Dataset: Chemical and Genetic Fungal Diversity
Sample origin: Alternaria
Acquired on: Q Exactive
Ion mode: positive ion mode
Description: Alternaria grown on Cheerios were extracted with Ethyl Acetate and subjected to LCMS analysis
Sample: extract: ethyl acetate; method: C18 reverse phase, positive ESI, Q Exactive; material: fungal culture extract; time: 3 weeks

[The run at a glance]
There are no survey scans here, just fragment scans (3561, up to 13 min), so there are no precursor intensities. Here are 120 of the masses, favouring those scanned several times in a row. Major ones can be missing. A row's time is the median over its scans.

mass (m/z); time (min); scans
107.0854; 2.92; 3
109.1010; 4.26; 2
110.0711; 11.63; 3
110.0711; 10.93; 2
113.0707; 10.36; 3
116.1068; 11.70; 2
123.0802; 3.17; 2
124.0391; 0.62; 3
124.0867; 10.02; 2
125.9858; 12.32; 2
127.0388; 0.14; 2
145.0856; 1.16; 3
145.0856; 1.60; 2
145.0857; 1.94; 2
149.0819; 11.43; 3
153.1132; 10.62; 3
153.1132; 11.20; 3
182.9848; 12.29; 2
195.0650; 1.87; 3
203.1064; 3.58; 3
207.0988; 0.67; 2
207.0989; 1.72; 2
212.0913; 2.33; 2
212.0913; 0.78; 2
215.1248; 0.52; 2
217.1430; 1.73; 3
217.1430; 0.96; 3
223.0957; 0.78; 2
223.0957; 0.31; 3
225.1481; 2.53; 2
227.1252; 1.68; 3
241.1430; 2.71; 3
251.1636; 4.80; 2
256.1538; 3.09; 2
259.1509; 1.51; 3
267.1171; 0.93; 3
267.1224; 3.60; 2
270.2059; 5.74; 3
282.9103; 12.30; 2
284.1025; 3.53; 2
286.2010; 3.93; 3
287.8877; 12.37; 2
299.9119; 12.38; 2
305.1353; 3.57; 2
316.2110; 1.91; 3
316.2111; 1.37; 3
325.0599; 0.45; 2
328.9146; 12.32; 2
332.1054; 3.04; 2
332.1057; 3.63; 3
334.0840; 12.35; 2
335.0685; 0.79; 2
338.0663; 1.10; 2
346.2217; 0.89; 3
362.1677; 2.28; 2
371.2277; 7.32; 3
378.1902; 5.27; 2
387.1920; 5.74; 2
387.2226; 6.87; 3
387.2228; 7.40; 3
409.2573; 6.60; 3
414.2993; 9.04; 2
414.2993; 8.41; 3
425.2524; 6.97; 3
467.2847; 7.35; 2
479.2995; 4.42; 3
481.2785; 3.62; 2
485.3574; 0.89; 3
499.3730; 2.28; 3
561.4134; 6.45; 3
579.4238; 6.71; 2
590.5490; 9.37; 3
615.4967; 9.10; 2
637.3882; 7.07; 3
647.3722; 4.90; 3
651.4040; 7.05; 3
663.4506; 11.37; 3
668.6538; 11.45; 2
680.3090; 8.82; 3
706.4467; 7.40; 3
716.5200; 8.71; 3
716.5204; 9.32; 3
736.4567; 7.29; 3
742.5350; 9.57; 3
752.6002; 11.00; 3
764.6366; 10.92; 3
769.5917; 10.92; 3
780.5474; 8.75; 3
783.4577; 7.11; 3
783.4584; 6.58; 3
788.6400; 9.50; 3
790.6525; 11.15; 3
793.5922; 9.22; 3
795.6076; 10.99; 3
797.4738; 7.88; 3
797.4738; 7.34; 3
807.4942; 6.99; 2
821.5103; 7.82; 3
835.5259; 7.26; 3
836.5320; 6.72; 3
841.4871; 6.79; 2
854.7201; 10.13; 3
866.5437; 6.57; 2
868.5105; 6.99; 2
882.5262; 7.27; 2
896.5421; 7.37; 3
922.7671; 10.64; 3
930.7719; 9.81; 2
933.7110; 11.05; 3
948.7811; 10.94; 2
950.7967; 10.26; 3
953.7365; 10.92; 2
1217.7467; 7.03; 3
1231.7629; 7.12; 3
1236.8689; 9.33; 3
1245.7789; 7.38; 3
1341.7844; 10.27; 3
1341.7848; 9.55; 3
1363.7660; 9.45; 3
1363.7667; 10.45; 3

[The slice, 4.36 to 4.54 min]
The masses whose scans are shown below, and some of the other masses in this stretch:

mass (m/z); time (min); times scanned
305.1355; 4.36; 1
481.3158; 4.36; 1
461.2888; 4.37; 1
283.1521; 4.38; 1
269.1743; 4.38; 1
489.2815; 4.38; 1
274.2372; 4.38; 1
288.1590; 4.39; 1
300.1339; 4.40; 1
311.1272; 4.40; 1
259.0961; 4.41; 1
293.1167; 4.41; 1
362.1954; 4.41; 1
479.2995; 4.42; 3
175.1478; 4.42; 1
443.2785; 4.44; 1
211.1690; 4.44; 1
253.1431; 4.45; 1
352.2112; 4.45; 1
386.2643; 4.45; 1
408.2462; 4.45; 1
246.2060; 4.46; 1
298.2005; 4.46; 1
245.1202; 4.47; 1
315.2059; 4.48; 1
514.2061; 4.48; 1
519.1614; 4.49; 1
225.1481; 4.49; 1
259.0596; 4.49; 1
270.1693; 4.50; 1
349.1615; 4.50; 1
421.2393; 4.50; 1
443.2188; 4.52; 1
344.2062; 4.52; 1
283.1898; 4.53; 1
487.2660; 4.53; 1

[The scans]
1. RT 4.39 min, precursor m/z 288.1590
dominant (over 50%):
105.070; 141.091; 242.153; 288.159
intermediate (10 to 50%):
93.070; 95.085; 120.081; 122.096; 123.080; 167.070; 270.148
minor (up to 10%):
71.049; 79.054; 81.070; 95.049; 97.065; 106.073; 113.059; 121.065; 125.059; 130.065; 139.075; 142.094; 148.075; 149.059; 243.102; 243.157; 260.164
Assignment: C17H22NO3+; most likely C17H21NO3 as [M+H]+. No structure assigned.
Peak assignments:
- 288.159: C17H22NO3+ (precursor)
- 270.148: C17H20NO2+ loss of H2O
- 242.153: C16H20NO+ loss of CH2O2
- 167.070: C9H11O3+
- 149.059: C9H9O2+
- 141.091: C8H13O2+
- 139.075: C8H11O2+
- 130.065: C9H8N+
- 125.059: C7H9O2+
- 123.080: C8H11O+
- 122.096: C8H12N+
- 121.065: C8H9O+
- 120.081: C8H10N+
- 113.059: C6H9O2+
- 105.070: C8H9+
- 97.065: C6H9O+
- 95.085: C7H11+
- 95.049: C6H7O+
- 93.070: C7H9+
- 71.049: C4H7O+

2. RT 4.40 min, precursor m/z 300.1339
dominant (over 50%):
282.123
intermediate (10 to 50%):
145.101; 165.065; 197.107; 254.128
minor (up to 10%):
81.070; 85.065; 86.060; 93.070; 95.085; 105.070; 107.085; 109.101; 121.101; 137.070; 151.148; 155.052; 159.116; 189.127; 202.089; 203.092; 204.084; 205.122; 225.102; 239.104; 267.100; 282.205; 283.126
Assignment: Formula C16H17N3O3 ([M+H]+), rings plus double bonds: 10. No structure assigned.
Peak assignments:
- 282.123: C16H16N3O2+ loss of H2O
- 254.128: C15H16N3O+ loss of CH2O2
- 225.102: C14H13N2O+ loss of C2H5NO2
- 205.122: C13H17O2+ loss of C3HN3O
- 197.107: C13H13N2+
- 165.065: C8H9N2O2+
- 159.116: C12H15+
- 145.101: C11H13+
- 95.085: C7H11+

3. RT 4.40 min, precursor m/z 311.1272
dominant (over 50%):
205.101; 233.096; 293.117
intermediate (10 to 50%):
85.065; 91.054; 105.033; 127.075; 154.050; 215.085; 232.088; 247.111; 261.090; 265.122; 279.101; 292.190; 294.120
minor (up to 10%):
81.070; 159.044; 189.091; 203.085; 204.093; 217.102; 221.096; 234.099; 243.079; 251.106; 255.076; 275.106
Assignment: Ion formula C19H19O4+; adduct and structure open.
Peak assignments:
- 293.117: C19H17O3+ loss of H2O
- 279.101: C18H15O3+ loss of CH4O
- 275.106: C19H15O2+ loss of 2 H2O
- 265.122: C18H17O2+ loss of CH2O2
- 261.090: C18H13O2+
- 251.106: C17H15O2+ loss of C2H4O2
- 247.111: C18H15O+ loss of CH2O2 + H2O
- 243.079: C18H11O+
- 233.096: C17H13O+ loss of C2H6O3
- 232.088: C17H12O+•
- 221.096: C16H13O+ loss of C3H6O3
- 217.102: C17H13+ loss of C2H6O4
- 215.085: C17H11+
- 205.101: C16H13+
- 203.085: C16H11+
- 189.091: C12H13O2+
- 159.044: C10H7O2+
- 127.075: C7H11O2+
- 105.033: C7H5O+
- 91.054: C7H7+
- 85.065: C5H9O+
- 81.070: C6H9+

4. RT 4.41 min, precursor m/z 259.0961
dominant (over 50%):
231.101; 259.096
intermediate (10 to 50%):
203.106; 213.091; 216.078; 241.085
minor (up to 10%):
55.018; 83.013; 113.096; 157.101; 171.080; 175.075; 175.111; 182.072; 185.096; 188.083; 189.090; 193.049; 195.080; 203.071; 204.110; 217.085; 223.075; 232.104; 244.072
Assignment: Ion formula C15H15O4+; adduct and structure open.
Peak assignments:
- 259.096: C15H15O4+ (precursor)
- 241.085: C15H13O3+ loss of H2O
- 231.101: C14H15O3+ loss of CO
- 217.085: C13H13O3+ loss of C2H2O
- 216.078: C13H12O3+•
- 213.091: C14H13O2+ loss of CH2O2
- 203.106: C13H15O2+ loss of C2O2
- 193.049: C10H9O4+ loss of C5H6
- 189.090: C12H13O2+ loss of C3H2O2
- 185.096: C13H13O+ loss of C2H2O3
- 175.075: C11H11O2+ loss of C4H4O2

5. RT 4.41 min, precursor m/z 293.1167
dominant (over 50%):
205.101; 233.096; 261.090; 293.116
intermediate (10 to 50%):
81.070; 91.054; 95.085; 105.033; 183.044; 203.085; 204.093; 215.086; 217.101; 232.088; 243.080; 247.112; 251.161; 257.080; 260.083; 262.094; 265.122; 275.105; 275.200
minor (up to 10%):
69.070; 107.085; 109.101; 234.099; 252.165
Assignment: Ion formula C19H17O3+; adduct and structure open.
Peak assignments:
- 293.116: C19H17O3+ (precursor)
- 265.122: C18H17O2+ loss of CO
- 261.090: C18H13O2+ loss of CH4O
- 260.083: C18H12O2+•
- 247.112: C18H15O+ loss of CH2O2
- 243.080: C18H11O+
- 233.096: C17H13O+ loss of C2H4O2
- 232.088: C17H12O+•
- 217.101: C17H13+ loss of C2H4O3
- 215.086: C17H11+ loss of C2H6O3
- 205.101: C16H13+ loss of C3H4O3
- 204.093: C16H12+•
- 203.085: C16H11+ loss of C3H6O3
- 183.044: C12H7O2+
- 107.085: C8H11+
- 105.033: C7H5O+
- 95.085: C7H11+
- 91.054: C7H7+
- 81.070: C6H9+
- 69.070: C5H9+

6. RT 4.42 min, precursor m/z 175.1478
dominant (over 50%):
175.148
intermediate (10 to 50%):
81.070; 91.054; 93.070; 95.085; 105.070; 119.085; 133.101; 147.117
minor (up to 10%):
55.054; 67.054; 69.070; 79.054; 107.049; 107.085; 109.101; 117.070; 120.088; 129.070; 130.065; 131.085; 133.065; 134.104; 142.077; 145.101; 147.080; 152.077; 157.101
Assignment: Ion formula C13H19+; adduct and structure open.
Peak assignments:
- 175.148: C13H19+ (precursor)
- 147.117: C11H15+ loss of C2H4
- 145.101: C11H13+ loss of C2H6
- 133.101: C10H13+ loss of C3H6
- 131.085: C10H11+ loss of C3H8
- 119.085: C9H11+ loss of C4H8
- 117.070: C9H9+ loss of C4H10
- 109.101: C8H13+ loss of C5H6
- 107.085: C8H11+ loss of C5H8
- 105.070: C8H9+ loss of C5H10
- 95.085: C7H11+ loss of C6H8
- 93.070: C7H9+ loss of C6H10
- 91.054: C7H7+ loss of C6H12
- 81.070: C6H9+ loss of C7H10
- 79.054: C6H7+ loss of C7H12
- 69.070: C5H9+
- 67.054: C5H7+
- 55.054: C4H7+

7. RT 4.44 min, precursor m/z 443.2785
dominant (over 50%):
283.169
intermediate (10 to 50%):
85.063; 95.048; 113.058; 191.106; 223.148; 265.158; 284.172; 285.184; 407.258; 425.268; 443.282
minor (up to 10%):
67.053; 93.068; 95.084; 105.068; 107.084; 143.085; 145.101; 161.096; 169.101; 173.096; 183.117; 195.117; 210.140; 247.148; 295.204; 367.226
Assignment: Ion formula C27H39O5+; adduct and structure open. Likely class: Steroids and steroid derivatives.
Peak assignments:
- 443.282: C27H39O5+ (precursor)
- 425.268: C27H37O4+ loss of H2O
- 407.258: C27H35O3+ loss of 2 H2O
- 367.226: C24H31O3+ loss of C3H8O2
- 295.204: C21H27O+
- 285.184: C19H25O2+
- 283.169: C19H23O2+
- 265.158: C19H21O+
- 223.148: C17H19+
- 195.117: C15H15+
- 191.106: C12H15O2+
- 183.117: C14H15+
- 173.096: C12H13O+
- 169.101: C13H13+
- 161.096: C11H13O+
- 145.101: C11H13+
- 143.085: C11H11+

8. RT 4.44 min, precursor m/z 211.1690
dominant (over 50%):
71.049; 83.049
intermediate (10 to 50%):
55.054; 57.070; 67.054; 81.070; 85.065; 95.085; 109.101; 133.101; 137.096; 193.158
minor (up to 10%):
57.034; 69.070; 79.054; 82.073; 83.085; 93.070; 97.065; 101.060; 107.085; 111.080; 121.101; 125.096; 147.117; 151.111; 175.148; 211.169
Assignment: Ion formula C13H23O2+; adduct and structure open.
Peak assignments:
- 211.169: C13H23O2+ (precursor)
- 193.158: C13H21O+ loss of H2O
- 175.148: C13H19+ loss of 2 H2O
- 151.111: C10H15O+ loss of C3H8O
- 147.117: C11H15+
- 137.096: C9H13O+ loss of C4H10O
- 133.101: C10H13+
- 125.096: C8H13O+ loss of C5H10O
- 111.080: C7H11O+
- 109.101: C8H13+
- 107.085: C8H11+
- 101.060: C5H9O2+
- 97.065: C6H9O+
- 95.085: C7H11+
- 93.070: C7H9+
- 85.065: C5H9O+
- 83.085: C6H11+
- 83.049: C5H7O+
- 81.070: C6H9+
- 79.054: C6H7+
- 71.049: C4H7O+
- 69.070: C5H9+
- 67.054: C5H7+
- 57.070: C4H9+
- 57.034: C3H5O+
- 55.054: C4H7+

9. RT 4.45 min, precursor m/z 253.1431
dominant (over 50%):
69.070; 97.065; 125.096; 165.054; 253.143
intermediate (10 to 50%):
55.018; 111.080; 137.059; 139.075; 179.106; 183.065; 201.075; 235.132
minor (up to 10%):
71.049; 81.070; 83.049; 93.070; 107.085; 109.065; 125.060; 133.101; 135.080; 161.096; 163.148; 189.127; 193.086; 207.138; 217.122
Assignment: Ion formula C14H21O4+; adduct and structure open.
Peak assignments:
- 253.143: C14H21O4+ (precursor)
- 235.132: C14H19O3+ loss of H2O
- 217.122: C14H17O2+ loss of 2 H2O
- 207.138: C13H19O2+ loss of CH2O2
- 193.086: C11H13O3+ loss of C3H8O
- 189.127: C13H17O+ loss of CH2O2 + H2O
- 183.065: C9H11O4+ loss of C5H10
- 179.106: C11H15O2+ loss of C3H6O2
- 165.054: C9H9O3+ loss of C5H12O
- 163.148: C12H19+ loss of C2H2O4
- 161.096: C11H13O+ loss of C3H8O3
- 139.075: C8H11O2+
- 137.059: C8H9O2+
- 135.080: C9H11O+
- 133.101: C10H13+
- 125.096: C8H13O+
- 125.060: C7H9O2+
- 111.080: C7H11O+
- 109.065: C7H9O+
- 107.085: C8H11+
- 97.065: C6H9O+
- 93.070: C7H9+
- 83.049: C5H7O+
- 81.070: C6H9+
- 71.049: C4H7O+
- 69.070: C5H9+
- 55.018: C3H3O+

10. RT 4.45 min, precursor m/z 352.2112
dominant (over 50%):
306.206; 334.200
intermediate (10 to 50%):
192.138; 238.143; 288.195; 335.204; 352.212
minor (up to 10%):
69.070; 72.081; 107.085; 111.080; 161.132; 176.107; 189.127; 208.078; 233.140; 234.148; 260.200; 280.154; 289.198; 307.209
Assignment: C19H30NO5+; most likely C19H29NO5 as [M+H]+. No structure assigned.
Peak assignments:
- 352.212: C19H30NO5+ (precursor)
- 334.200: C19H28NO4+ loss of H2O
- 306.206: C18H28NO3+ loss of CH2O2
- 288.195: C18H26NO2+ loss of CH2O2 + H2O
- 280.154: C15H22NO4+ loss of C4H8O
- 260.200: C17H26NO+ loss of C2H4O4
- 238.143: C13H20NO3+
- 192.138: C12H18NO+
- 72.081: C4H10N+
- 69.070: C5H9+

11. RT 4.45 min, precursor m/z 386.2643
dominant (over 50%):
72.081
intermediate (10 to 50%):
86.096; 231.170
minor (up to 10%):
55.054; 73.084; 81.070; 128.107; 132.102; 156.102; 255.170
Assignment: C19H36N3O5+; most likely C19H35N3O5 as [M+H]+. No structure assigned.
Peak assignments:
- 255.170: C13H23N2O3+
- 231.170: C11H23N2O3+
- 156.102: C8H14NO2+
- 128.107: C7H14NO+
- 86.096: C5H12N+
- 72.081: C4H10N+

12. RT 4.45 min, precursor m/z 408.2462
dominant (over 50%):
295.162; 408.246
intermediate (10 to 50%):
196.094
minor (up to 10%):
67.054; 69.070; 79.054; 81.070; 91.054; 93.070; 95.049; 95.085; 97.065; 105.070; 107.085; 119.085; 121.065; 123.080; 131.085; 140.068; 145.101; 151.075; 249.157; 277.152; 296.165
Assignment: C19H35N3NaO5+; most likely C19H35N3O5 as [M+Na]+. No structure assigned.
Peak assignments:
- 408.246: C19H35N3NaO5+ (precursor)
- 295.162: C13H24N2NaO4+
- 249.157: C12H22N2NaO2+
- 196.094: C8H15NNaO3+
- 151.075: C9H11O2+
- 140.068: C5H11NNaO2+
- 95.085: C7H11+
- 95.049: C6H7O+

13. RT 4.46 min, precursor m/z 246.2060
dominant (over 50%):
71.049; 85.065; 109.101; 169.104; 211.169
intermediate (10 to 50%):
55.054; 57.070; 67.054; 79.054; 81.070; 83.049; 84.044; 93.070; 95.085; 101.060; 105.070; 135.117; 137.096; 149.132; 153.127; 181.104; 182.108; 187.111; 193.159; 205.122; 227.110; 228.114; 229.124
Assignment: Ion formula C13H28NO3+; adduct and structure open.
Peak assignments:
- 211.169: C13H23O2+ loss of H2O + NH3
- 193.159: C13H21O+ loss of 2 H2O + NH3
- 153.127: C10H17O+
- 149.132: C11H17+
- 135.117: C10H15+
- 109.101: C8H13+
- 105.070: C8H9+
- 101.060: C5H9O2+
- 95.085: C7H11+
- 93.070: C7H9+
- 85.065: C5H9O+
- 83.049: C5H7O+
- 81.070: C6H9+
- 79.054: C6H7+
- 71.049: C4H7O+
- 67.054: C5H7+
- 57.070: C4H9+
- 55.054: C4H7+

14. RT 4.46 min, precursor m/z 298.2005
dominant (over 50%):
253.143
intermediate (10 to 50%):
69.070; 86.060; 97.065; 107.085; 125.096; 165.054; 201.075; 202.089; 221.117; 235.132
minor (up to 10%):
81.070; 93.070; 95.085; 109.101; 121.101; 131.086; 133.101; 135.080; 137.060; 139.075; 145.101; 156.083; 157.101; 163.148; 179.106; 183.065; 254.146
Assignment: Ion formula C16H28NO4+; adduct and structure open.
Peak assignments:
- 253.143: C14H21O4+ loss of C2H7N
- 235.132: C14H19O3+
- 221.117: C13H17O3+
- 183.065: C9H11O4+
- 179.106: C11H15O2+
- 163.148: C12H19+
- 157.101: C12H13+
- 145.101: C11H13+
- 139.075: C8H11O2+
- 137.060: C8H9O2+
- 135.080: C9H11O+
- 133.101: C10H13+
- 131.086: C10H11+
- 125.096: C8H13O+
- 109.101: C8H13+
- 107.085: C8H11+
- 97.065: C6H9O+
- 95.085: C7H11+
- 93.070: C7H9+
- 81.070: C6H9+
- 69.070: C5H9+

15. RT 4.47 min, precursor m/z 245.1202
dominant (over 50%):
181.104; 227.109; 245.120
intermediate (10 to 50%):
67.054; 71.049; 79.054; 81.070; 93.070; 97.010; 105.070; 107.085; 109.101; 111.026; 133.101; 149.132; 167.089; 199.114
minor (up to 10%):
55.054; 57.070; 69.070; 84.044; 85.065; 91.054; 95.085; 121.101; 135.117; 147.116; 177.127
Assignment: Ion formula C12H21O3S+; adduct and structure open.
Peak assignments:
- 245.120: C12H21O3S+ (precursor)
- 227.109: C12H19O2S+ loss of H2O
- 199.114: C11H19OS+ loss of CH2O2
- 181.104: C11H17S+ loss of CH2O2 + H2O
- 177.127: C12H17O+
- 167.089: C10H15S+ loss of C2H6O3
- 149.132: C11H17+ loss of CH4O3S
- 147.116: C11H15+
- 135.117: C10H15+
- 133.101: C10H13+
- 111.026: C6H7S+
- 109.101: C8H13+
- 107.085: C8H11+
- 105.070: C8H9+
- 97.010: C5H5S+
- 95.085: C7H11+
- 93.070: C7H9+
- 91.054: C7H7+
- 85.065: C5H9O+
- 81.070: C6H9+
- 79.054: C6H7+
- 71.049: C4H7O+
- 69.070: C5H9+
- 67.054: C5H7+
- 57.070: C4H9+
- 55.054: C4H7+

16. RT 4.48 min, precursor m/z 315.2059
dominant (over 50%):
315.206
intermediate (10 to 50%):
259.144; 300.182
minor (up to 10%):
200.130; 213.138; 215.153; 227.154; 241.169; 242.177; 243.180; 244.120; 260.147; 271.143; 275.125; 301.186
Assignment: Ion formula C19H27N2O2+; adduct and structure open.
Peak assignments:
- 315.206: C19H27N2O2+ (precursor)
- 300.182: C18H24N2O2+•
- 271.143: C16H19N2O2+ loss of C3H8
- 259.144: C15H19N2O2+ loss of C4H8
- 242.177: C16H22N2+•
- 241.169: C16H21N2+ loss of C3H6O2
- 227.154: C15H19N2+ loss of C4H8O2
- 215.153: C14H19N2+
- 213.138: C14H17N2+
- 200.130: C13H16N2+•

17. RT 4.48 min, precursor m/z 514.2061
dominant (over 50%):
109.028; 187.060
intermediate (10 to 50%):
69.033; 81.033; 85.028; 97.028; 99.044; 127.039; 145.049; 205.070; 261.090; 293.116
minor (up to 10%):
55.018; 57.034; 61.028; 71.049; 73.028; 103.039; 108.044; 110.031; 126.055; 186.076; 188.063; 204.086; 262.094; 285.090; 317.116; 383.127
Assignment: C27H32NO9+; most likely C27H28O9 as [M+NH4]+. No structure assigned.
Peak assignments:
- 383.127: C25H19O4+
- 293.116: C19H17O3+
- 261.090: C18H13O2+
- 205.070: C8H13O6+
- 187.060: C8H11O5+
- 186.076: C8H12NO4+
- 145.049: C6H9O4+
- 127.039: C6H7O3+
- 109.028: C6H5O2+
- 99.044: C5H7O2+
- 97.028: C5H5O2+
- 85.028: C4H5O2+
- 81.033: C5H5O+
- 69.033: C4H5O+

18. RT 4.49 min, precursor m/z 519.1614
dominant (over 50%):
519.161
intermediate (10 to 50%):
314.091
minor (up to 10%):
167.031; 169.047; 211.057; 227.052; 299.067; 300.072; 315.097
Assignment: Comes out with scan 17, and the two masses fit one molecule, C27H28O9, as [M+NH4]+ there and [M+Na]+ here. That would make the ion C27H28NaO9+.
Peak assignments:
- 519.161: C27H28NaO9+ (precursor)
- 314.091: C19H15NaO3+•
- 299.067: C18H12NaO3+
- 227.052: C8H12NaO6+
- 211.057: C8H12NaO5+
- 169.047: C6H10NaO4+

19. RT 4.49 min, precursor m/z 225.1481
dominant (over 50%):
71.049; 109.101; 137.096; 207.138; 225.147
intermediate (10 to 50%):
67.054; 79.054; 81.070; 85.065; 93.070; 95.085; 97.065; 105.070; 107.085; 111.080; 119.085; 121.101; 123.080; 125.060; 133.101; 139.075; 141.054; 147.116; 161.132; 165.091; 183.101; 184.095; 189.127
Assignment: C13H21O3+; most likely C13H20O3 as [M+H]+. No structure assigned.
Peak assignments:
- 225.147: C13H21O3+ (precursor)
- 207.138: C13H19O2+ loss of H2O
- 189.127: C13H17O+ loss of 2 H2O
- 183.101: C10H15O3+ loss of C3H6
- 165.091: C10H13O2+ loss of C3H8O
- 161.132: C12H17+ loss of CH2O2 + H2O
- 147.116: C11H15+ loss of C2H6O3
- 141.054: C7H9O3+ loss of C6H12
- 139.075: C8H11O2+ loss of C5H10O
- 137.096: C9H13O+ loss of C4H8O2
- 133.101: C10H13+ loss of C3H8O3
- 125.060: C7H9O2+
- 123.080: C8H11O+
- 119.085: C9H11+
- 111.080: C7H11O+
- 109.101: C8H13+
- 107.085: C8H11+
- 105.070: C8H9+
- 97.065: C6H9O+
- 95.085: C7H11+
- 93.070: C7H9+
- 85.065: C5H9O+
- 81.070: C6H9+
- 79.054: C6H7+
- 71.049: C4H7O+
- 67.054: C5H7+

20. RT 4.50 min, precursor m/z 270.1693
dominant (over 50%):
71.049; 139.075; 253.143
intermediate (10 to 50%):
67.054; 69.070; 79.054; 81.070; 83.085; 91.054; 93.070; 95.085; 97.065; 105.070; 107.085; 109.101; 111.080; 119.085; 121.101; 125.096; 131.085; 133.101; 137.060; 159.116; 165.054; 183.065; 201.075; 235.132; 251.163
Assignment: C14H24NO4+; most likely C14H20O4 as [M+NH4]+. No structure assigned.
Peak assignments:
- 253.143: C14H21O4+ loss of NH3
- 235.132: C14H19O3+ loss of H2O + NH3
- 183.065: C9H11O4+ loss of C5H13N
- 159.116: C12H15+
- 139.075: C8H11O2+
- 137.060: C8H9O2+
- 133.101: C10H13+
- 131.085: C10H11+
- 125.096: C8H13O+
- 119.085: C9H11+
- 111.080: C7H11O+
- 109.101: C8H13+
- 107.085: C8H11+
- 105.070: C8H9+
- 97.065: C6H9O+
- 95.085: C7H11+
- 93.070: C7H9+
- 91.054: C7H7+
- 83.085: C6H11+
- 81.070: C6H9+
- 79.054: C6H7+
- 71.049: C4H7O+
- 69.070: C5H9+
- 67.054: C5H7+

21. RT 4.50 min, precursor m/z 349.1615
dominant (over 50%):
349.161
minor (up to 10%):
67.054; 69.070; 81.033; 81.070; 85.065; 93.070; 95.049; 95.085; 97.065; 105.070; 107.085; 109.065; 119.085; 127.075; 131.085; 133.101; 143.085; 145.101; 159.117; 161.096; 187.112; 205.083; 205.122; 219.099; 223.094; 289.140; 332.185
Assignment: C17H26NaO6+; most likely C17H26O6 as [M+Na]+. No structure assigned.
Peak assignments:
- 349.161: C17H26NaO6+ (precursor)
- 289.140: C15H22NaO4+ loss of C2H4O2
- 223.094: C10H16NaO4+
- 219.099: C11H16NaO3+
- 205.122: C13H17O2+
- 205.083: C10H14NaO3+
- 187.112: C13H15O+
- 161.096: C11H13O+
- 159.117: C12H15+
- 145.101: C11H13+
- 143.085: C11H11+
- 133.101: C10H13+
- 131.085: C10H11+
- 127.075: C7H11O2+
- 119.085: C9H11+
- 109.065: C7H9O+
- 107.085: C8H11+
- 105.070: C8H9+
- 97.065: C6H9O+
- 95.085: C7H11+
- 95.049: C6H7O+
- 93.070: C7H9+
- 85.065: C5H9O+
- 81.070: C6H9+
- 81.033: C5H5O+
- 69.070: C5H9+
- 67.054: C5H7+

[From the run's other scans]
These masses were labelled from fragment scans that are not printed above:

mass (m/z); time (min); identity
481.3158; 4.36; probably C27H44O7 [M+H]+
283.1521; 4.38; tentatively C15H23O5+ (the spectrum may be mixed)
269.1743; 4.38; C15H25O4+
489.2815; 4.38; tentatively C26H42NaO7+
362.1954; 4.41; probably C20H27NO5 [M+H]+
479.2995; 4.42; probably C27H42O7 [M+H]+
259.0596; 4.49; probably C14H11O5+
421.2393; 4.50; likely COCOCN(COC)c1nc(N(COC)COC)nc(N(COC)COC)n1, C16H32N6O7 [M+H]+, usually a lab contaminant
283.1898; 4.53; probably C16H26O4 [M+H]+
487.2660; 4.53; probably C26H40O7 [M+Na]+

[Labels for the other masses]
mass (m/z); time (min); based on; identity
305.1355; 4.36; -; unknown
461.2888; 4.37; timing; probably [M+H-H2O]+ of the molecule that gives 479.2995 (C27H42O7)
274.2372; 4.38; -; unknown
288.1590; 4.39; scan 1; probably C17H21NO3 [M+H]+
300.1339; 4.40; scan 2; probably C16H17N3O3 [M+H]+
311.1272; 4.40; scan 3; C19H19O4+
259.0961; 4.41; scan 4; C15H15O4+
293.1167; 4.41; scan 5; C19H17O3+
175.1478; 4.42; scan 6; C13H19+
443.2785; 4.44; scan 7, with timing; probably [M+H-2H2O]+ of the molecule that gives 479.2995 (C27H42O7)
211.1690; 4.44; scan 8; C13H23O2+
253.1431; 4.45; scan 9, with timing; probably [M+H]+ of the molecule that gives 270.1693 (C14H20O4)
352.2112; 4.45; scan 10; probably C19H29NO5 [M+H]+
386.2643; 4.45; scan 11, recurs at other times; probably C19H35N3O5 [M+H]+ (perhaps background, or a peak's tail)
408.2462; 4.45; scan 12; probably C19H35N3O5 [M+Na]+
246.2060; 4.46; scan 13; C13H28NO3+
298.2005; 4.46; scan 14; C16H28NO4+
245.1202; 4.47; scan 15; C12H21O3S+
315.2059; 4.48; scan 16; C19H27N2O2+
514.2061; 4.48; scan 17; probably C27H28O9 [M+NH4]+
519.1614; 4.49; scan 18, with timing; probably [M+Na]+ of the molecule that gives 514.2061 (C27H28O9)
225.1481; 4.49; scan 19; probably C13H20O3 [M+H]+
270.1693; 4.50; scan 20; probably C14H20O4 [M+NH4]+
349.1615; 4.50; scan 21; probably C17H26O6 [M+Na]+
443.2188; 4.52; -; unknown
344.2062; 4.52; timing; probably [M+NH4]+ of the molecule that gives 349.1615 (C17H26O6)

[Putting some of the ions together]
- At 4.42 min, 3 masses probably come from one molecule, C27H42O7: 479.2995 [M+H]+, 461.2888 [M+H-H2O]+ and 443.2785 [M+H-2H2O]+.
- At 4.48 min, 2 masses probably come from one molecule, C27H28O9: 514.2061 [M+NH4]+ and 519.1614 [M+Na]+.
- At 4.50 min, 2 masses probably come from one molecule, C14H20O4: 270.1693 [M+NH4]+ and 253.1431 [M+H]+.
- At 4.50 min, 2 masses probably come from one molecule, C17H26O6: 349.1615 [M+Na]+ and 344.2062 [M+NH4]+.